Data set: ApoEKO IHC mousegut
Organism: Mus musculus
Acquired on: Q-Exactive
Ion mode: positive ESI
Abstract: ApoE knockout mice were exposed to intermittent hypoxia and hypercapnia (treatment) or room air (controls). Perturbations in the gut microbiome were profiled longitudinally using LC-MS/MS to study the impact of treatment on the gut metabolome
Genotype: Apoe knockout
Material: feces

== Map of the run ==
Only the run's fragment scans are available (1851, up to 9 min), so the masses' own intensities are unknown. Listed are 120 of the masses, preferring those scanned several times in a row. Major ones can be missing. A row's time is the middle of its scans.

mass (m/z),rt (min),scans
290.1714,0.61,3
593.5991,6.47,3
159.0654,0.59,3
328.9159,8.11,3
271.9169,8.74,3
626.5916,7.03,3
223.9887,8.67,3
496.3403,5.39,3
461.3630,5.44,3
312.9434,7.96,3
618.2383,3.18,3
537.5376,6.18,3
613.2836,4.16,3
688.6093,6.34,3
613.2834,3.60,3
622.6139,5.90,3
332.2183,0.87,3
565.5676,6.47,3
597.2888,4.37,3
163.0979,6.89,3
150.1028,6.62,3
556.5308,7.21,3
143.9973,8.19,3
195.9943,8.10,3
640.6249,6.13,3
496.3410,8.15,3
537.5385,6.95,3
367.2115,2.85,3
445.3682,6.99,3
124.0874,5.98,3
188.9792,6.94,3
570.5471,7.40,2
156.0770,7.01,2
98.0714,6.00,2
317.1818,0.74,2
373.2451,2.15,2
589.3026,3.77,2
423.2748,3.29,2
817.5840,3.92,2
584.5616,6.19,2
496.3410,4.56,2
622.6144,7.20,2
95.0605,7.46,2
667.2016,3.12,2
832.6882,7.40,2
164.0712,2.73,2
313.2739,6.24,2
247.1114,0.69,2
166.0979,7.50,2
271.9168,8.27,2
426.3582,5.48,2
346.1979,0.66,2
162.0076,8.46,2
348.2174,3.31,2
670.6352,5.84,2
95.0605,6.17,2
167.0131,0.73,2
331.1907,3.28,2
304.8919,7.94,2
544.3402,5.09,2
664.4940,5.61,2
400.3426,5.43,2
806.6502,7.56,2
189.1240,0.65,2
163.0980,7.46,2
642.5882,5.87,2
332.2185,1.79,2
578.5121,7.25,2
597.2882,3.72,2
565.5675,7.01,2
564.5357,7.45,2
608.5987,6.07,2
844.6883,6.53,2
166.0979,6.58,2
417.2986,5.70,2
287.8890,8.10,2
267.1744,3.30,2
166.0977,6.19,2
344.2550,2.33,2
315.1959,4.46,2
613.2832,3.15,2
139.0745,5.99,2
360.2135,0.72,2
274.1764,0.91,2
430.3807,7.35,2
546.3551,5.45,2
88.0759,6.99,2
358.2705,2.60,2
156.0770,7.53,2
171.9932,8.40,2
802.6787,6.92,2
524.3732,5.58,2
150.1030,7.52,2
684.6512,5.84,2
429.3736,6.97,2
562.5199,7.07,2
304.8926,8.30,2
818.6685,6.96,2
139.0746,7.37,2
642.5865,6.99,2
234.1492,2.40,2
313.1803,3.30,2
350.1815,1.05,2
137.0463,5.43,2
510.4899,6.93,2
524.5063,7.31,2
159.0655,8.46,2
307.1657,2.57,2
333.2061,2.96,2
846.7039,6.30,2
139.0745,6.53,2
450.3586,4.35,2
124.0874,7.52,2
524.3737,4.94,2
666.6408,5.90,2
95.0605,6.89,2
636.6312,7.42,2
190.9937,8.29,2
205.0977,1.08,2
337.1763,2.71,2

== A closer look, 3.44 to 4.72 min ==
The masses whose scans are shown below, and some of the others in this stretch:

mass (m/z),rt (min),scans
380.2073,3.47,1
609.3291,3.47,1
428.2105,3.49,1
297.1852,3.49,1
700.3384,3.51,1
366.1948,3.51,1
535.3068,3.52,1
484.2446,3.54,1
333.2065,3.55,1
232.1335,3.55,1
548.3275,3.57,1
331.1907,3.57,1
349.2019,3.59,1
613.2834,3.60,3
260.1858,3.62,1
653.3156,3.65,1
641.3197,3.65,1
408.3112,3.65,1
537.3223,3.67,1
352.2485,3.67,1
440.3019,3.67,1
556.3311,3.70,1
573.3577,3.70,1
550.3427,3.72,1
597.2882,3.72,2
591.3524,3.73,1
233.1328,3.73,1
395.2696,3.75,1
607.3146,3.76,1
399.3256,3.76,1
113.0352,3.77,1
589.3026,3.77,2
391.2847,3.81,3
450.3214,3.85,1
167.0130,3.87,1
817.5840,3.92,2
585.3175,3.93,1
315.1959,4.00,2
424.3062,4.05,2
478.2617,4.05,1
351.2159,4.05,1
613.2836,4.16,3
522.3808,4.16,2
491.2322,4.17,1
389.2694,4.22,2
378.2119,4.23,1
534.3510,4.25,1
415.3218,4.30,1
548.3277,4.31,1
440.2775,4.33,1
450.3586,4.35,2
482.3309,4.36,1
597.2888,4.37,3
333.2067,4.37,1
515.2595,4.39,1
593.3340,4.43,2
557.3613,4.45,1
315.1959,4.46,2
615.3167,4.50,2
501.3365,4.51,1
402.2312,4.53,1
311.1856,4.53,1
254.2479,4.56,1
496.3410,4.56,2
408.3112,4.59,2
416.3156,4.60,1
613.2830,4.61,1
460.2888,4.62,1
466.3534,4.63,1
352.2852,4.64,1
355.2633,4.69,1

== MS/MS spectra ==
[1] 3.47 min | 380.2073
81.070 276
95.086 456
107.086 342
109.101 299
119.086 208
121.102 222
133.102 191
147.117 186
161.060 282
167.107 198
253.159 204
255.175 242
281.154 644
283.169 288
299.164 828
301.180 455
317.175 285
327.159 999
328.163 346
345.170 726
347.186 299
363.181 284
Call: Likely formula C20H26O6 ([M+NH4]+, ion C20H30NO6+). Estimated probability 0.96.
Annotated peaks:
  m/z 81.070 C6H9+
  m/z 95.086 C7H11+
  m/z 107.086 C8H11+
  m/z 109.101 C8H13+
  m/z 119.086 C9H11+
  m/z 121.102 C9H13+
  m/z 133.102 C10H13+
  m/z 147.117 C11H15+
  m/z 161.060 C10H9O2+
  m/z 167.107 C10H15O2+
  m/z 253.159 C18H21O+
  m/z 255.175 C18H23O+
  m/z 281.154 C19H21O2+
  m/z 283.169 C19H23O2+
  m/z 299.164 C19H23O3+
  m/z 301.180 C19H25O3+ loss of CH5NO3
  m/z 317.175 C19H25O4+ loss of CH5NO2
  m/z 327.159 C20H23O4+ loss of 2 H2O + NH3
  m/z 345.170 C20H25O5+ loss of H2O + NH3
  m/z 363.181 C20H27O6+ loss of NH3

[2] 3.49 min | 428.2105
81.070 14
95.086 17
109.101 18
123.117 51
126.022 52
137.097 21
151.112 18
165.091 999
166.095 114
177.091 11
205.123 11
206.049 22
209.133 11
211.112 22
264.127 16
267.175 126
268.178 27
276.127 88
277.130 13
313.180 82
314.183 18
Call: Ion formula C21H34NO6S+; adduct and structure open. Estimated probability 0.95.
Annotated peaks:
  m/z 123.117 C9H15+
  m/z 126.022 C2H8NO3S+
  m/z 165.091 C10H13O2+
  m/z 267.175 C19H23O+
  m/z 276.127 C12H22NO4S+
  m/z 313.180 C20H25O3+

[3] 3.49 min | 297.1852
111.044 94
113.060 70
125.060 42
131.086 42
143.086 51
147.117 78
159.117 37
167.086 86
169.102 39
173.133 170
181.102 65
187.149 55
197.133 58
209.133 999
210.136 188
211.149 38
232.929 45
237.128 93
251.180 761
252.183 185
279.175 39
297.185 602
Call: Likely formula C20H24O2 ([M+H]+, ion C20H25O2+). Estimated probability 0.95.
Structure candidates for C20H24O2 [M+H]+, most likely first:
  44% CC(C)c1ccc2c(c1)CCC1C3=C(CCC21C)C(=O)OC3
  56% other
Annotated peaks:
  m/z 111.044 C6H7O2+
  m/z 113.060 C6H9O2+
  m/z 125.060 C7H9O2+
  m/z 131.086 C10H11+
  m/z 143.086 C11H11+
  m/z 147.117 C11H15+
  m/z 167.086 C13H11+
  m/z 173.133 C13H17+
  m/z 181.102 C14H13+
  m/z 187.149 C14H19+
  m/z 197.133 C15H17+
  m/z 209.133 C16H17+ loss of C4H8O2
  m/z 237.128 C17H17O+ loss of C3H8O
  m/z 251.180 C19H23+ loss of CH2O2
  m/z 297.185 C20H25O2+ (precursor)

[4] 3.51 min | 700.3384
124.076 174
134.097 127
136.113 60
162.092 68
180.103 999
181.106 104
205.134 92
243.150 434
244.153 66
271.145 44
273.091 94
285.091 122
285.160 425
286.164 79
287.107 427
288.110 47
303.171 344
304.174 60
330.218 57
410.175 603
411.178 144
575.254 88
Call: Likely formula C35H49N5O8S ([M+H]+, ion C35H50N5O8S+). Estimated probability 0.93. Class: Tetrapyrroles and derivatives.
Structure candidates for C35H49N5O8S [M+H]+, most likely first:
  6% CCC1=C(C)C(Cc2[nH]c(Cc3[nH]c(CC4NC(=O)C(C)=C4CC)c(C)c3CCC(=O)O)c(CCC(=O)NCCS(=O)(=O)O)c2C)NC1=O (in silico)
  5% CCC1=C(C)C(Cc2[nH]c(Cc3[nH]c(CC4NC(=O)C(C)=C4CC)c(C)c3CCC(=O)NCCS(=O)(=O)O)c(CCC(=O)O)c2C)NC1=O (in silico)
  89% other
Annotated peaks:
  m/z 124.076 C7H10NO+
  m/z 134.097 C9H12N+
  m/z 136.113 C9H14N+
  m/z 162.092 C10H12NO+
  m/z 180.103 C10H14NO2+
  m/z 205.134 C12H17N2O+
  m/z 243.150 C15H19N2O+
  m/z 303.171 C17H23N2O3+
  m/z 330.218 C19H28N3O2+
  m/z 410.175 C19H28N3O5S+
  m/z 575.254 C28H39N4O7S+

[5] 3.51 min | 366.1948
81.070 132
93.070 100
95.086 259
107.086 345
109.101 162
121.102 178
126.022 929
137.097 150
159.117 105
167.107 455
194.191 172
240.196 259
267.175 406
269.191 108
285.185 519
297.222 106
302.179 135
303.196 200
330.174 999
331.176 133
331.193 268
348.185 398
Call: Likely formula C16H31NO6S ([M+H]+, ion C16H32NO6S+). Estimated probability 0.95.
Structure candidates for C16H31NO6S [M+H]+, most likely first:
  18% O=C(O)CCCCCCCCCCCCC(=O)NCCS(=O)(=O)O (in silico)
  82% other
Annotated peaks:
  m/z 81.070 C6H9+
  m/z 93.070 C7H9+
  m/z 95.086 C7H11+
  m/z 107.086 C8H11+
  m/z 109.101 C8H13+
  m/z 121.102 C9H13+
  m/z 126.022 C2H8NO3S+
  m/z 137.097 C9H13O+
  m/z 159.117 C12H15+
  m/z 167.107 C10H15O2+
  m/z 194.191 C13H24N+
  m/z 240.196 C14H26NO2+
  m/z 302.179 C15H28NO3S+ loss of CH2O2 + H2O
  m/z 330.174 C16H28NO4S+ loss of 2 H2O
  m/z 348.185 C16H30NO5S+ loss of H2O

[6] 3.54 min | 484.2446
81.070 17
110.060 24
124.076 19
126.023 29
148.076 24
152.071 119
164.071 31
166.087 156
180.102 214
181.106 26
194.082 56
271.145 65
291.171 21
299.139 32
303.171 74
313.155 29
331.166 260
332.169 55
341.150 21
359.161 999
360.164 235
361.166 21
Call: Likely formula C26H33N3O6 ([M+H]+, ion C26H34N3O6+). Estimated probability 0.94. Class: Tetrapyrroles and derivatives.
Annotated peaks:
  m/z 152.071 C8H10NO2+
  m/z 166.087 C9H12NO2+
  m/z 180.102 C10H14NO2+
  m/z 194.082 C10H12NO3+
  m/z 271.145 C16H19N2O2+
  m/z 303.171 C17H23N2O3+
  m/z 331.166 C18H23N2O4+
  m/z 359.161 C19H23N2O5+

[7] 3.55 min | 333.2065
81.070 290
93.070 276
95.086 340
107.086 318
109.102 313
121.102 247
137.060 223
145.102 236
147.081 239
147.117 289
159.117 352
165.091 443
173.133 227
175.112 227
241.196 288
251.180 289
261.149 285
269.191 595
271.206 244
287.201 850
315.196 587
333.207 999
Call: Ion formula C20H29O4+; adduct and structure open. Estimated probability 1.00.
Annotated peaks:
  m/z 81.070 C6H9+
  m/z 93.070 C7H9+
  m/z 95.086 C7H11+
  m/z 107.086 C8H11+
  m/z 109.102 C8H13+
  m/z 121.102 C9H13+
  m/z 137.060 C8H9O2+
  m/z 145.102 C11H13+
  m/z 147.081 C10H11O+
  m/z 147.117 C11H15+
  m/z 159.117 C12H15+
  m/z 165.091 C10H13O2+
  m/z 173.133 C13H17+
  m/z 175.112 C12H15O+
  m/z 241.196 C18H25+ loss of C2H4O4
  m/z 251.180 C19H23+
  m/z 261.149 C16H21O3+ loss of C4H8O
  m/z 269.191 C19H25O+ loss of CH2O2 + H2O
  m/z 271.206 C19H27O+ loss of CH2O3
  m/z 287.201 C19H27O2+ loss of CH2O2
  m/z 315.196 C20H27O3+ loss of H2O
  m/z 333.207 C20H29O4+ (precursor)

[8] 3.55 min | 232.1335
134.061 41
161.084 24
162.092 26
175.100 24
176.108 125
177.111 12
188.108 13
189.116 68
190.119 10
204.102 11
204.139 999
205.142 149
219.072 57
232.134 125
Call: Ion formula C14H18NO2+; adduct and structure open. Estimated probability 1.00.
Annotated peaks:
  m/z 134.061 C8H8NO+ loss of C6H10O
  m/z 176.108 C11H14NO+ loss of C3H4O
  m/z 204.139 C13H18NO+ loss of CO
  m/z 232.134 C14H18NO2+ (precursor)

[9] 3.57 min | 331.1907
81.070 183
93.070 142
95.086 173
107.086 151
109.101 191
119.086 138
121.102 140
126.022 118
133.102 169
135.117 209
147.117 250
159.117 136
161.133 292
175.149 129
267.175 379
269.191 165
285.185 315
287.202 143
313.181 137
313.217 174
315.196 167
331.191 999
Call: Ion formula C20H27O4+; adduct and structure open. Estimated probability 0.99.
Annotated peaks:
  m/z 81.070 C6H9+
  m/z 93.070 C7H9+
  m/z 95.086 C7H11+
  m/z 107.086 C8H11+
  m/z 109.101 C8H13+
  m/z 119.086 C9H11+
  m/z 121.102 C9H13+
  m/z 133.102 C10H13+
  m/z 135.117 C10H15+
  m/z 147.117 C11H15+
  m/z 159.117 C12H15+
  m/z 161.133 C12H17+
  m/z 175.149 C13H19+
  m/z 267.175 C19H23O+ loss of CH2O2 + H2O
  m/z 269.191 C19H25O+ loss of CH2O3
  m/z 285.185 C19H25O2+ loss of CH2O2
  m/z 287.202 C19H27O2+ loss of CO2
  m/z 313.181 C20H25O3+ loss of H2O
  m/z 331.191 C20H27O4+ (precursor)

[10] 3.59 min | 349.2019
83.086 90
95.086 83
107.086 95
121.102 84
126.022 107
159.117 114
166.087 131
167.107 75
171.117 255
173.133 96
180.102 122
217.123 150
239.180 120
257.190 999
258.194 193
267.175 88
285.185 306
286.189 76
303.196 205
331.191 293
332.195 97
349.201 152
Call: Ion formula C20H29O5+; adduct and structure open. Estimated probability 1.00.
Annotated peaks:
  m/z 83.086 C6H11+
  m/z 95.086 C7H11+
  m/z 107.086 C8H11+
  m/z 121.102 C9H13+
  m/z 159.117 C12H15+
  m/z 167.107 C10H15O2+
  m/z 171.117 C13H15+
  m/z 173.133 C13H17+
  m/z 217.123 C14H17O2+
  m/z 239.180 C18H23+
  m/z 257.190 C18H25O+ loss of C2H4O4
  m/z 267.175 C19H23O+
  m/z 285.185 C19H25O2+ loss of CH2O2 + H2O
  m/z 303.196 C19H27O3+ loss of CH2O2
  m/z 331.191 C20H27O4+ loss of H2O
  m/z 349.201 C20H29O5+ (precursor)

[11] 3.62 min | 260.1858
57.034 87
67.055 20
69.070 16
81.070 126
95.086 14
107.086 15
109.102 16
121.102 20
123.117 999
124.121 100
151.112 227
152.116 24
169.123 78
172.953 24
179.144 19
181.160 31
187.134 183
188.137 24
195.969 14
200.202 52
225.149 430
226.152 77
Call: Likely formula C13H22O4 ([M+NH4]+, ion C13H26NO4+). Estimated probability 0.99.
Annotated peaks:
  m/z 57.034 C3H5O+
  m/z 81.070 C6H9+
  m/z 123.117 C9H15+
  m/z 151.112 C10H15O+
  m/z 169.123 C10H17O2+ loss of C3H9NO2
  m/z 187.134 C10H19O3+ loss of C3H7NO
  m/z 225.149 C13H21O3+ loss of H2O + NH3

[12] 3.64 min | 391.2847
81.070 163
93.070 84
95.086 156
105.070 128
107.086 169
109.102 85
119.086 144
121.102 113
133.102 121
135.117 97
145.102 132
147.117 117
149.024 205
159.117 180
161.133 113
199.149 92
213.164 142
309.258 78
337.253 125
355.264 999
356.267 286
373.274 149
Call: Ion formula C24H39O4+; adduct and structure open. Estimated probability 1.00. Class: Steroids and steroid derivatives.
Annotated peaks:
  m/z 81.070 C6H9+
  m/z 93.070 C7H9+
  m/z 95.086 C7H11+
  m/z 105.070 C8H9+
  m/z 107.086 C8H11+
  m/z 109.102 C8H13+
  m/z 119.086 C9H11+
  m/z 121.102 C9H13+
  m/z 133.102 C10H13+
  m/z 135.117 C10H15+
  m/z 145.102 C11H13+
  m/z 147.117 C11H15+
  m/z 149.024 C8H5O3+
  m/z 159.117 C12H15+
  m/z 161.133 C12H17+
  m/z 199.149 C15H19+
  m/z 213.164 C16H21+
  m/z 309.258 C23H33+
  m/z 337.253 C24H33O+ loss of 3 H2O
  m/z 355.264 C24H35O2+ loss of 2 H2O
  m/z 373.274 C24H37O3+ loss of H2O

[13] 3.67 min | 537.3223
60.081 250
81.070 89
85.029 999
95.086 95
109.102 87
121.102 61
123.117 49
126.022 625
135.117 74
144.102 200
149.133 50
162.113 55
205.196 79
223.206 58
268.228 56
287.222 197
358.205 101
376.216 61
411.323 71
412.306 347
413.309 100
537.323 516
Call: Likely formula C25H48N2O8S ([M+H]+, ion C25H49N2O8S+). Estimated probability 0.98. Class: Fatty Acyls.
Structure candidates for C25H48N2O8S [M+H]+, most likely first:
  21% C[N+](C)(C)CC(CC(=O)[O-])OC(=O)CCCCCCCCCCCCCCC(=O)NCCS(=O)(=O)O (in silico)
  79% other
Annotated peaks:
  m/z 60.081 C3H10N+
  m/z 81.070 C6H9+
  m/z 85.029 C4H5O2+
  m/z 95.086 C7H11+
  m/z 109.102 C8H13+
  m/z 121.102 C9H13+
  m/z 123.117 C9H15+
  m/z 126.022 C2H8NO3S+
  m/z 135.117 C10H15+
  m/z 144.102 C7H14NO2+
  m/z 149.133 C11H17+
  m/z 162.113 C7H16NO3+
  m/z 205.196 C15H25+
  m/z 223.206 C15H27O+
  m/z 268.228 C16H30NO2+
  m/z 287.222 C16H31O4+
  m/z 358.205 C18H32NO4S+
  m/z 376.216 C18H34NO5S+
  m/z 411.323 C23H43N2O4+
  m/z 412.306 C23H42NO5+
  m/z 537.323 C25H49N2O8S+ (precursor)

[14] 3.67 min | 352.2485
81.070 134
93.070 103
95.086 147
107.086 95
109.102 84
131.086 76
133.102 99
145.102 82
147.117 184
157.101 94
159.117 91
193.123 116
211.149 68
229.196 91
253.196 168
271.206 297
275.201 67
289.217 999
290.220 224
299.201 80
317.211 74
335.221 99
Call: Likely formula C20H30O4 ([M+NH4]+, ion C20H34NO4+). Estimated probability 0.98.
Annotated peaks:
  m/z 81.070 C6H9+
  m/z 93.070 C7H9+
  m/z 95.086 C7H11+
  m/z 107.086 C8H11+
  m/z 109.102 C8H13+
  m/z 131.086 C10H11+
  m/z 133.102 C10H13+
  m/z 145.102 C11H13+
  m/z 147.117 C11H15+
  m/z 157.101 C12H13+
  m/z 159.117 C12H15+
  m/z 193.123 C12H17O2+
  m/z 229.196 C17H25+
  m/z 253.196 C19H25+
  m/z 271.206 C19H27O+
  m/z 275.201 C18H27O2+ loss of C2H7NO2
  m/z 289.217 C19H29O2+ loss of CH5NO2
  m/z 299.201 C20H27O2+ loss of 2 H2O + NH3
  m/z 317.211 C20H29O3+ loss of H2O + NH3
  m/z 335.221 C20H31O4+ loss of NH3

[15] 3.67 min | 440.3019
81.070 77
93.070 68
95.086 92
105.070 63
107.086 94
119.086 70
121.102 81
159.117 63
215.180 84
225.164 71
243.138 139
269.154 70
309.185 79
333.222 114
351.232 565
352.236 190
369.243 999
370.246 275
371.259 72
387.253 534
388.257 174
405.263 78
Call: Likely formula C24H38O6 ([M+NH4]+, ion C24H42NO6+). Estimated probability 0.99. Class: Steroids and steroid derivatives.
Structure candidates for C24H38O6 [M+NH4]+, most likely first:
  8% CC(CCC(=O)O)C1CCC2C3C(=O)C(O)C4CC(O)CCC4(C)C3CC(O)C12C
  5% CC(CCC(=O)O)C1CCC2C3C(O)CC4CC(O)CCC4(C)C3C(O)C(=O)C12C
  87% other
Annotated peaks:
  m/z 81.070 C6H9+
  m/z 93.070 C7H9+
  m/z 95.086 C7H11+
  m/z 105.070 C8H9+
  m/z 107.086 C8H11+
  m/z 119.086 C9H11+
  m/z 121.102 C9H13+
  m/z 159.117 C12H15+
  m/z 215.180 C16H23+
  m/z 225.164 C17H21+
  m/z 309.185 C21H25O2+
  m/z 351.232 C24H31O2+
  m/z 369.243 C24H33O3+
  m/z 387.253 C24H35O4+ loss of 2 H2O + NH3
  m/z 405.263 C24H37O5+ loss of H2O + NH3

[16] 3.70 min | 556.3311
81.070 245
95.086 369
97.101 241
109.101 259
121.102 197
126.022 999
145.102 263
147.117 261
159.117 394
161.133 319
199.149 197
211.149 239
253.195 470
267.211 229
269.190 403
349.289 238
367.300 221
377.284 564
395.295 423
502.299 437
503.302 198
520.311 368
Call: Likely formula C29H49NO7S ([M+H]+, ion C29H50NO7S+). Estimated probability 0.85. Class: Steroids and steroid derivatives.
Annotated peaks:
  m/z 81.070 C6H9+
  m/z 95.086 C7H11+
  m/z 97.101 C7H13+
  m/z 109.101 C8H13+
  m/z 121.102 C9H13+
  m/z 126.022 C2H8NO3S+
  m/z 145.102 C11H13+
  m/z 147.117 C11H15+
  m/z 159.117 C12H15+
  m/z 161.133 C12H17+
  m/z 199.149 C15H19+
  m/z 211.149 C16H19+
  m/z 253.195 C19H25+
  m/z 267.211 C20H27+
  m/z 269.190 C19H25O+
  m/z 349.289 C26H37+
  m/z 367.300 C26H39O+
  m/z 377.284 C27H37O+
  m/z 395.295 C27H39O2+
  m/z 502.299 C29H44NO4S+ loss of 3 H2O
  m/z 520.311 C29H46NO5S+ loss of 2 H2O

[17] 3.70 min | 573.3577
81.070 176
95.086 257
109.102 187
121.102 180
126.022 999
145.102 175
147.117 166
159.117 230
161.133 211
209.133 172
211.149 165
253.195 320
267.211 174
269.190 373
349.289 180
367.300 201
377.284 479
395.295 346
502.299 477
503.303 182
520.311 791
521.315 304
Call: Elutes with scan 16, and together they fit one molecule, C29H49NO7S, as [M+H]+ there and [M+NH4]+ here. The ion is then C29H53N2O7S+.
Annotated peaks:
  m/z 81.070 C6H9+
  m/z 95.086 C7H11+
  m/z 109.102 C8H13+
  m/z 121.102 C9H13+
  m/z 126.022 C2H8NO3S+
  m/z 145.102 C11H13+
  m/z 147.117 C11H15+
  m/z 159.117 C12H15+
  m/z 161.133 C12H17+
  m/z 211.149 C16H19+
  m/z 253.195 C19H25+
  m/z 267.211 C20H27+
  m/z 269.190 C19H25O+
  m/z 367.300 C26H39O+
  m/z 502.299 C29H44NO4S+
  m/z 520.311 C29H46NO5S+ loss of 2 H2O + NH3

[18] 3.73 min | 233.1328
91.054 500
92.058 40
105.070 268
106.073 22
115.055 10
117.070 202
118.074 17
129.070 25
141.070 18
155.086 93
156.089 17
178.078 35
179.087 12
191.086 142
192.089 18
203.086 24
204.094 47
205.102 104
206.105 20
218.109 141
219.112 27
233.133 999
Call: Ion formula C18H17+; adduct and structure open. Estimated probability 1.00.
Annotated peaks:
  m/z 91.054 C7H7+
  m/z 105.070 C8H9+
  m/z 117.070 C9H9+
  m/z 129.070 C10H9+
  m/z 155.086 C12H11+ loss of C6H6
  m/z 191.086 C15H11+ loss of C3H6
  m/z 203.086 C16H11+ loss of C2H6
  m/z 205.102 C16H13+ loss of C2H4
  m/z 218.109 C17H14+•
  m/z 233.133 C18H17+ (precursor)

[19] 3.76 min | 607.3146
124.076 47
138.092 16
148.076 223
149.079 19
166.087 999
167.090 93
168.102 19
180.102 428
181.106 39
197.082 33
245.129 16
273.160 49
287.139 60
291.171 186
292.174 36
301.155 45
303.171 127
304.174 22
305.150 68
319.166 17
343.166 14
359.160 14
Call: Ion formula C33H43N4O7+; adduct and structure open. Estimated probability 0.97. Class: Tetrapyrroles and derivatives.
Annotated peaks:
  m/z 124.076 C7H10NO+
  m/z 148.076 C9H10NO+
  m/z 166.087 C9H12NO2+
  m/z 180.102 C10H14NO2+
  m/z 273.160 C16H21N2O2+
  m/z 287.139 C16H19N2O3+
  m/z 291.171 C16H23N2O3+
  m/z 301.155 C17H21N2O3+
  m/z 303.171 C17H23N2O3+
  m/z 305.150 C16H21N2O4+

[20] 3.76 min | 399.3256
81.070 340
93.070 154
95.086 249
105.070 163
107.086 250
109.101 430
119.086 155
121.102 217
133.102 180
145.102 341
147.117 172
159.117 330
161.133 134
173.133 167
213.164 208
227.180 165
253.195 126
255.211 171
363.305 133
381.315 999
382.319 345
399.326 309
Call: Ion formula C27H43O2+; adduct and structure open. Estimated probability 1.00. Class: Steroids and steroid derivatives.
Annotated peaks:
  m/z 81.070 C6H9+
  m/z 93.070 C7H9+
  m/z 95.086 C7H11+
  m/z 105.070 C8H9+
  m/z 107.086 C8H11+
  m/z 109.101 C8H13+
  m/z 119.086 C9H11+
  m/z 121.102 C9H13+
  m/z 133.102 C10H13+
  m/z 145.102 C11H13+
  m/z 147.117 C11H15+
  m/z 159.117 C12H15+
  m/z 161.133 C12H17+
  m/z 173.133 C13H17+
  m/z 213.164 C16H21+
  m/z 227.180 C17H23+
  m/z 253.195 C19H25+
  m/z 255.211 C19H27+
  m/z 363.305 C27H39+ loss of 2 H2O
  m/z 381.315 C27H41O+ loss of H2O
  m/z 399.326 C27H43O2+ (precursor)

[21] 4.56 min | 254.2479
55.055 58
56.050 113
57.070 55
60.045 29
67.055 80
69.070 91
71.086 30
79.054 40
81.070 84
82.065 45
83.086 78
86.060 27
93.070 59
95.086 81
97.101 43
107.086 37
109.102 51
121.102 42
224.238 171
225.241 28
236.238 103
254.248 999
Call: Ion formula C16H32NO+; adduct and structure open. Estimated probability 1.00.
Annotated peaks:
  m/z 55.055 C4H7+
  m/z 56.050 C3H6N+
  m/z 57.070 C4H9+
  m/z 60.045 C2H6NO+
  m/z 67.055 C5H7+
  m/z 69.070 C5H9+
  m/z 71.086 C5H11+
  m/z 79.054 C6H7+
  m/z 81.070 C6H9+
  m/z 82.065 C5H8N+
  m/z 83.086 C6H11+
  m/z 86.060 C4H8NO+
  m/z 93.070 C7H9+
  m/z 95.086 C7H11+
  m/z 97.101 C7H13+
  m/z 107.086 C8H11+
  m/z 109.102 C8H13+
  m/z 121.102 C9H13+
  m/z 224.238 C15H30N+ loss of CH2O
  m/z 236.238 C16H30N+ loss of H2O
  m/z 254.248 C16H32NO+ (precursor)

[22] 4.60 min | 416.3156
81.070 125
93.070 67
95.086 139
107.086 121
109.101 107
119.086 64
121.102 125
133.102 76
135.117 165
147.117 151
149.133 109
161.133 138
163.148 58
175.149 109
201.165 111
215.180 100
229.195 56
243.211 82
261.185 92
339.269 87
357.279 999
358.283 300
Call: Ion formula C26H42NO3+; adduct and structure open. Estimated probability 0.96. Class: Steroids and steroid derivatives.
Annotated peaks:
  m/z 81.070 C6H9+
  m/z 93.070 C7H9+
  m/z 95.086 C7H11+
  m/z 107.086 C8H11+
  m/z 109.101 C8H13+
  m/z 119.086 C9H11+
  m/z 121.102 C9H13+
  m/z 133.102 C10H13+
  m/z 135.117 C10H15+
  m/z 147.117 C11H15+
  m/z 149.133 C11H17+
  m/z 161.133 C12H17+
  m/z 163.148 C12H19+
  m/z 175.149 C13H19+
  m/z 201.165 C15H21+
  m/z 215.180 C16H23+
  m/z 229.195 C17H25+
  m/z 243.211 C18H27+
  m/z 261.185 C17H25O2+
  m/z 339.269 C24H35O+ loss of C2H7NO2
  m/z 357.279 C24H37O2+ loss of C2H5NO

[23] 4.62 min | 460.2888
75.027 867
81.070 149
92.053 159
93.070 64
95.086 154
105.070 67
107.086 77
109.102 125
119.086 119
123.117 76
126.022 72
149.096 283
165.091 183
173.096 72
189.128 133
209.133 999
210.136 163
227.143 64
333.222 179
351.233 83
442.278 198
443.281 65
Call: The ion is best explained as C27H42NO3S+.
Annotated peaks:
  m/z 75.027 C3H7S+
  m/z 81.070 C6H9+
  m/z 92.053 C3H10NS+
  m/z 93.070 C7H9+
  m/z 95.086 C7H11+
  m/z 105.070 C8H9+
  m/z 107.086 C8H11+
  m/z 109.102 C8H13+
  m/z 119.086 C9H11+
  m/z 123.117 C9H15+
  m/z 126.022 C2H8NO3S+
  m/z 149.096 C10H13O+
  m/z 165.091 C10H13O2+
  m/z 173.096 C12H13O+
  m/z 189.128 C13H17O+
  m/z 209.133 C16H17+
  m/z 227.143 C16H19O+
  m/z 333.222 C24H29O+
  m/z 351.233 C24H31O2+
  m/z 442.278 C27H40NO2S+ loss of H2O

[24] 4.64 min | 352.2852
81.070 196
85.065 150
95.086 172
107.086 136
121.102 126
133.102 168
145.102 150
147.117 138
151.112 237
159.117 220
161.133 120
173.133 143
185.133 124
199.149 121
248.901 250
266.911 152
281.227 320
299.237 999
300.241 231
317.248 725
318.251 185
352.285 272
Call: Likely formula C21H34O3 ([M+NH4]+, ion C21H38NO3+). Estimated probability 0.91. Class: Steroids and steroid derivatives.
Structure candidates for C21H34O3 [M+NH4]+, most likely first:
  14% 5alpha-pregnan-3alpha,11beta-diol-20-one, CC(=O)C1CCC2C3CCC4CC(O)CCC4(C)C3C(O)CC12C
  10% CC(=O)C1CCC2C3CC(O)C4CC(O)CCC4(C)C3CCC12C
  4% 3alpha,12alpha-Dihydroxy-5beta-pregnan-20-one, CC(=O)C1CCC2C3CCC4CC(O)CCC4(C)C3CC(O)C12C
  4% CC(=O)C1(O)CCC2C3CCC4CC(O)CCC4(C)C3CCC21C
  68% other
Annotated peaks:
  m/z 81.070 C6H9+
  m/z 85.065 C5H9O+
  m/z 95.086 C7H11+
  m/z 107.086 C8H11+
  m/z 121.102 C9H13+
  m/z 133.102 C10H13+
  m/z 145.102 C11H13+
  m/z 147.117 C11H15+
  m/z 151.112 C10H15O+
  m/z 159.117 C12H15+
  m/z 161.133 C12H17+
  m/z 173.133 C13H17+
  m/z 185.133 C14H17+
  m/z 281.227 C21H29+
  m/z 299.237 C21H31O+ loss of 2 H2O + NH3
  m/z 317.248 C21H33O2+ loss of H2O + NH3
  m/z 352.285 C21H38NO3+ (precursor)

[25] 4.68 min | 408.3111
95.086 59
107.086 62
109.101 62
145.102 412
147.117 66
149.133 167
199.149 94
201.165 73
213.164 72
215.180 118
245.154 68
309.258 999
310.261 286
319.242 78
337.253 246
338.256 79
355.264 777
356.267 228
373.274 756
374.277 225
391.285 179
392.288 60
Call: Tentative: 12-Ketolithocholic acid (C24H38O4, [M+NH4]+), CC(CCC(=O)O)C1CCC2C3CCC4CC(O)CCC4(C)C3CC(=O)C12C, or a close isomer. (Steroids and steroid derivatives).
Annotated peaks:
  m/z 95.086 C7H11+
  m/z 107.086 C8H11+
  m/z 109.101 C8H13+
  m/z 145.102 C11H13+
  m/z 147.117 C11H15+
  m/z 149.133 C11H17+
  m/z 199.149 C15H19+
  m/z 201.165 C15H21+
  m/z 213.164 C16H21+
  m/z 215.180 C16H23+
  m/z 309.258 C23H33+
  m/z 337.253 C24H33O+
  m/z 355.264 C24H35O2+ loss of 2 H2O + NH3
  m/z 373.274 C24H37O3+ loss of H2O + NH3
  m/z 391.285 C24H39O4+ loss of NH3

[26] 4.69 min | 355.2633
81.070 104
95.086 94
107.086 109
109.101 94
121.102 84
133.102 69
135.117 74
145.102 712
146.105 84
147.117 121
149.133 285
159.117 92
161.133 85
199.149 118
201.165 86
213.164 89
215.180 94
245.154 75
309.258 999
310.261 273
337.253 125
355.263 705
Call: Ion formula C24H35O2+; adduct and structure open. Estimated probability 1.00. Class: Steroids and steroid derivatives. May be an in-source fragment.
Annotated peaks:
  m/z 81.070 C6H9+
  m/z 95.086 C7H11+
  m/z 107.086 C8H11+
  m/z 109.101 C8H13+
  m/z 121.102 C9H13+
  m/z 133.102 C10H13+
  m/z 135.117 C10H15+
  m/z 145.102 C11H13+
  m/z 147.117 C11H15+
  m/z 149.133 C11H17+
  m/z 159.117 C12H15+
  m/z 161.133 C12H17+
  m/z 199.149 C15H19+
  m/z 201.165 C15H21+
  m/z 213.164 C16H21+
  m/z 215.180 C16H23+
  m/z 245.154 C16H21O2+
  m/z 309.258 C23H33+ loss of CH2O2
  m/z 337.253 C24H33O+ loss of H2O
  m/z 355.263 C24H35O2+ (precursor)

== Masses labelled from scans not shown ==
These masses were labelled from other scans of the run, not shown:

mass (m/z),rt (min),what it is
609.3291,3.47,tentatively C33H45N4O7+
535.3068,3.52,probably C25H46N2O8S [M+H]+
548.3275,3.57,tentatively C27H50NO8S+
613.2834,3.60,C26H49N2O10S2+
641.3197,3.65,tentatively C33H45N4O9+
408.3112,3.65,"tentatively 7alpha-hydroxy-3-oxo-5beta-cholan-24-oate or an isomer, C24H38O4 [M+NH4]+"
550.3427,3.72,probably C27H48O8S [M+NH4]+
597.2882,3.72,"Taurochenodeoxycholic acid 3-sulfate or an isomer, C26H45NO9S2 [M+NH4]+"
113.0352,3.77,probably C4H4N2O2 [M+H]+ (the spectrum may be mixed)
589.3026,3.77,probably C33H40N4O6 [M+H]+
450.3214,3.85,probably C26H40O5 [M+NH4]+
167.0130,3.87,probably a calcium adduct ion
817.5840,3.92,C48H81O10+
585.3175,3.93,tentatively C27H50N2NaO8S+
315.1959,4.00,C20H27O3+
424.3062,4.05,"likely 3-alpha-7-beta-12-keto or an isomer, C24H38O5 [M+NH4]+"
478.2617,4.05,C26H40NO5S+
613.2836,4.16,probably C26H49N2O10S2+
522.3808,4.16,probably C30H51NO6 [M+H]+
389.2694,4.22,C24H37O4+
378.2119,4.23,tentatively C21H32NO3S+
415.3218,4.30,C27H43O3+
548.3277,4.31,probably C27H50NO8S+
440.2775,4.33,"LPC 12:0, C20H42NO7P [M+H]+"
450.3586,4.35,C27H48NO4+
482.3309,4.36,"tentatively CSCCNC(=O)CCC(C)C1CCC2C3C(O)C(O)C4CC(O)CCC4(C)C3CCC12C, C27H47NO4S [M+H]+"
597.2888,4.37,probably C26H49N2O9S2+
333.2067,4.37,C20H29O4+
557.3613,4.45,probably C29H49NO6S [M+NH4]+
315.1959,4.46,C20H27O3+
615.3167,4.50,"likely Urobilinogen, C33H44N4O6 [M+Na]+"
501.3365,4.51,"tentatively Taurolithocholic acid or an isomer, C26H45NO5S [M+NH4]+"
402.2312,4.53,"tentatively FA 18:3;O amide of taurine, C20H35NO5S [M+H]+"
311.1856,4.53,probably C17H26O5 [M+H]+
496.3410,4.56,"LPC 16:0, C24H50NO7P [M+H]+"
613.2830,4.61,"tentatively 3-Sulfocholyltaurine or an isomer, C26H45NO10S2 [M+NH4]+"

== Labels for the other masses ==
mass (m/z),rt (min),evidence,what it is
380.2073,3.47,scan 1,probably C20H26O6 [M+NH4]+
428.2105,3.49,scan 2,C21H34NO6S+
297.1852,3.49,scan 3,probably C20H24O2 [M+H]+
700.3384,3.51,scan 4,probably C35H49N5O8S [M+H]+
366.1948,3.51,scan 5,probably C16H31NO6S [M+H]+
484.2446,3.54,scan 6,probably C26H33N3O6 [M+H]+
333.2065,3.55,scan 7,C20H29O4+
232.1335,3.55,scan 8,C14H18NO2+
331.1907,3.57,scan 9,C20H27O4+
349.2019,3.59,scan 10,C20H29O5+
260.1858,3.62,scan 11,probably C13H22O4 [M+NH4]+
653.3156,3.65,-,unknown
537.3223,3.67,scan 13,probably C25H48N2O8S [M+H]+
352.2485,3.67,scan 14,probably C20H30O4 [M+NH4]+
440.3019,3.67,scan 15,probably C24H38O6 [M+NH4]+
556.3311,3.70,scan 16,probably C29H49NO7S [M+H]+
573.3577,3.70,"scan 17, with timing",probably [M+NH4]+ of the molecule that gives 556.3311 (C29H49NO7S)
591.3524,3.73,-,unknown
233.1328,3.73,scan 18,C18H17+
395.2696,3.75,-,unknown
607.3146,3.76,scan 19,C33H43N4O7+
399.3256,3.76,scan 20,C27H43O2+
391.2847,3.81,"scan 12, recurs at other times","C24H39O4+ (perhaps background, or a peak's tail)"
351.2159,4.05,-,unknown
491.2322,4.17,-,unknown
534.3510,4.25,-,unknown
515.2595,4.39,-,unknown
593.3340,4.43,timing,probably [M+H]+ of the molecule that gives 615.3167 (likely Urobilinogen)
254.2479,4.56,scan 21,C16H32NO+
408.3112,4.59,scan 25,"tentatively 12-Ketolithocholic acid or an isomer, C24H38O4 [M+NH4]+"
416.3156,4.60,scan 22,C26H42NO3+
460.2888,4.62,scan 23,C27H42NO3S+
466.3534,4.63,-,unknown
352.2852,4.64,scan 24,probably C21H34O3 [M+NH4]+
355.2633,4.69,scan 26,C24H35O2+

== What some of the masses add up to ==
- At 3.70 min, 2 masses probably come from one molecule, C29H49NO7S: 556.3311 [M+H]+ and 573.3577 [M+NH4]+.
- At 4.50 min, 2 masses probably come from one molecule, likely Urobilinogen (C33H44N4O6): 615.3167 [M+Na]+ and 593.3340 [M+H]+.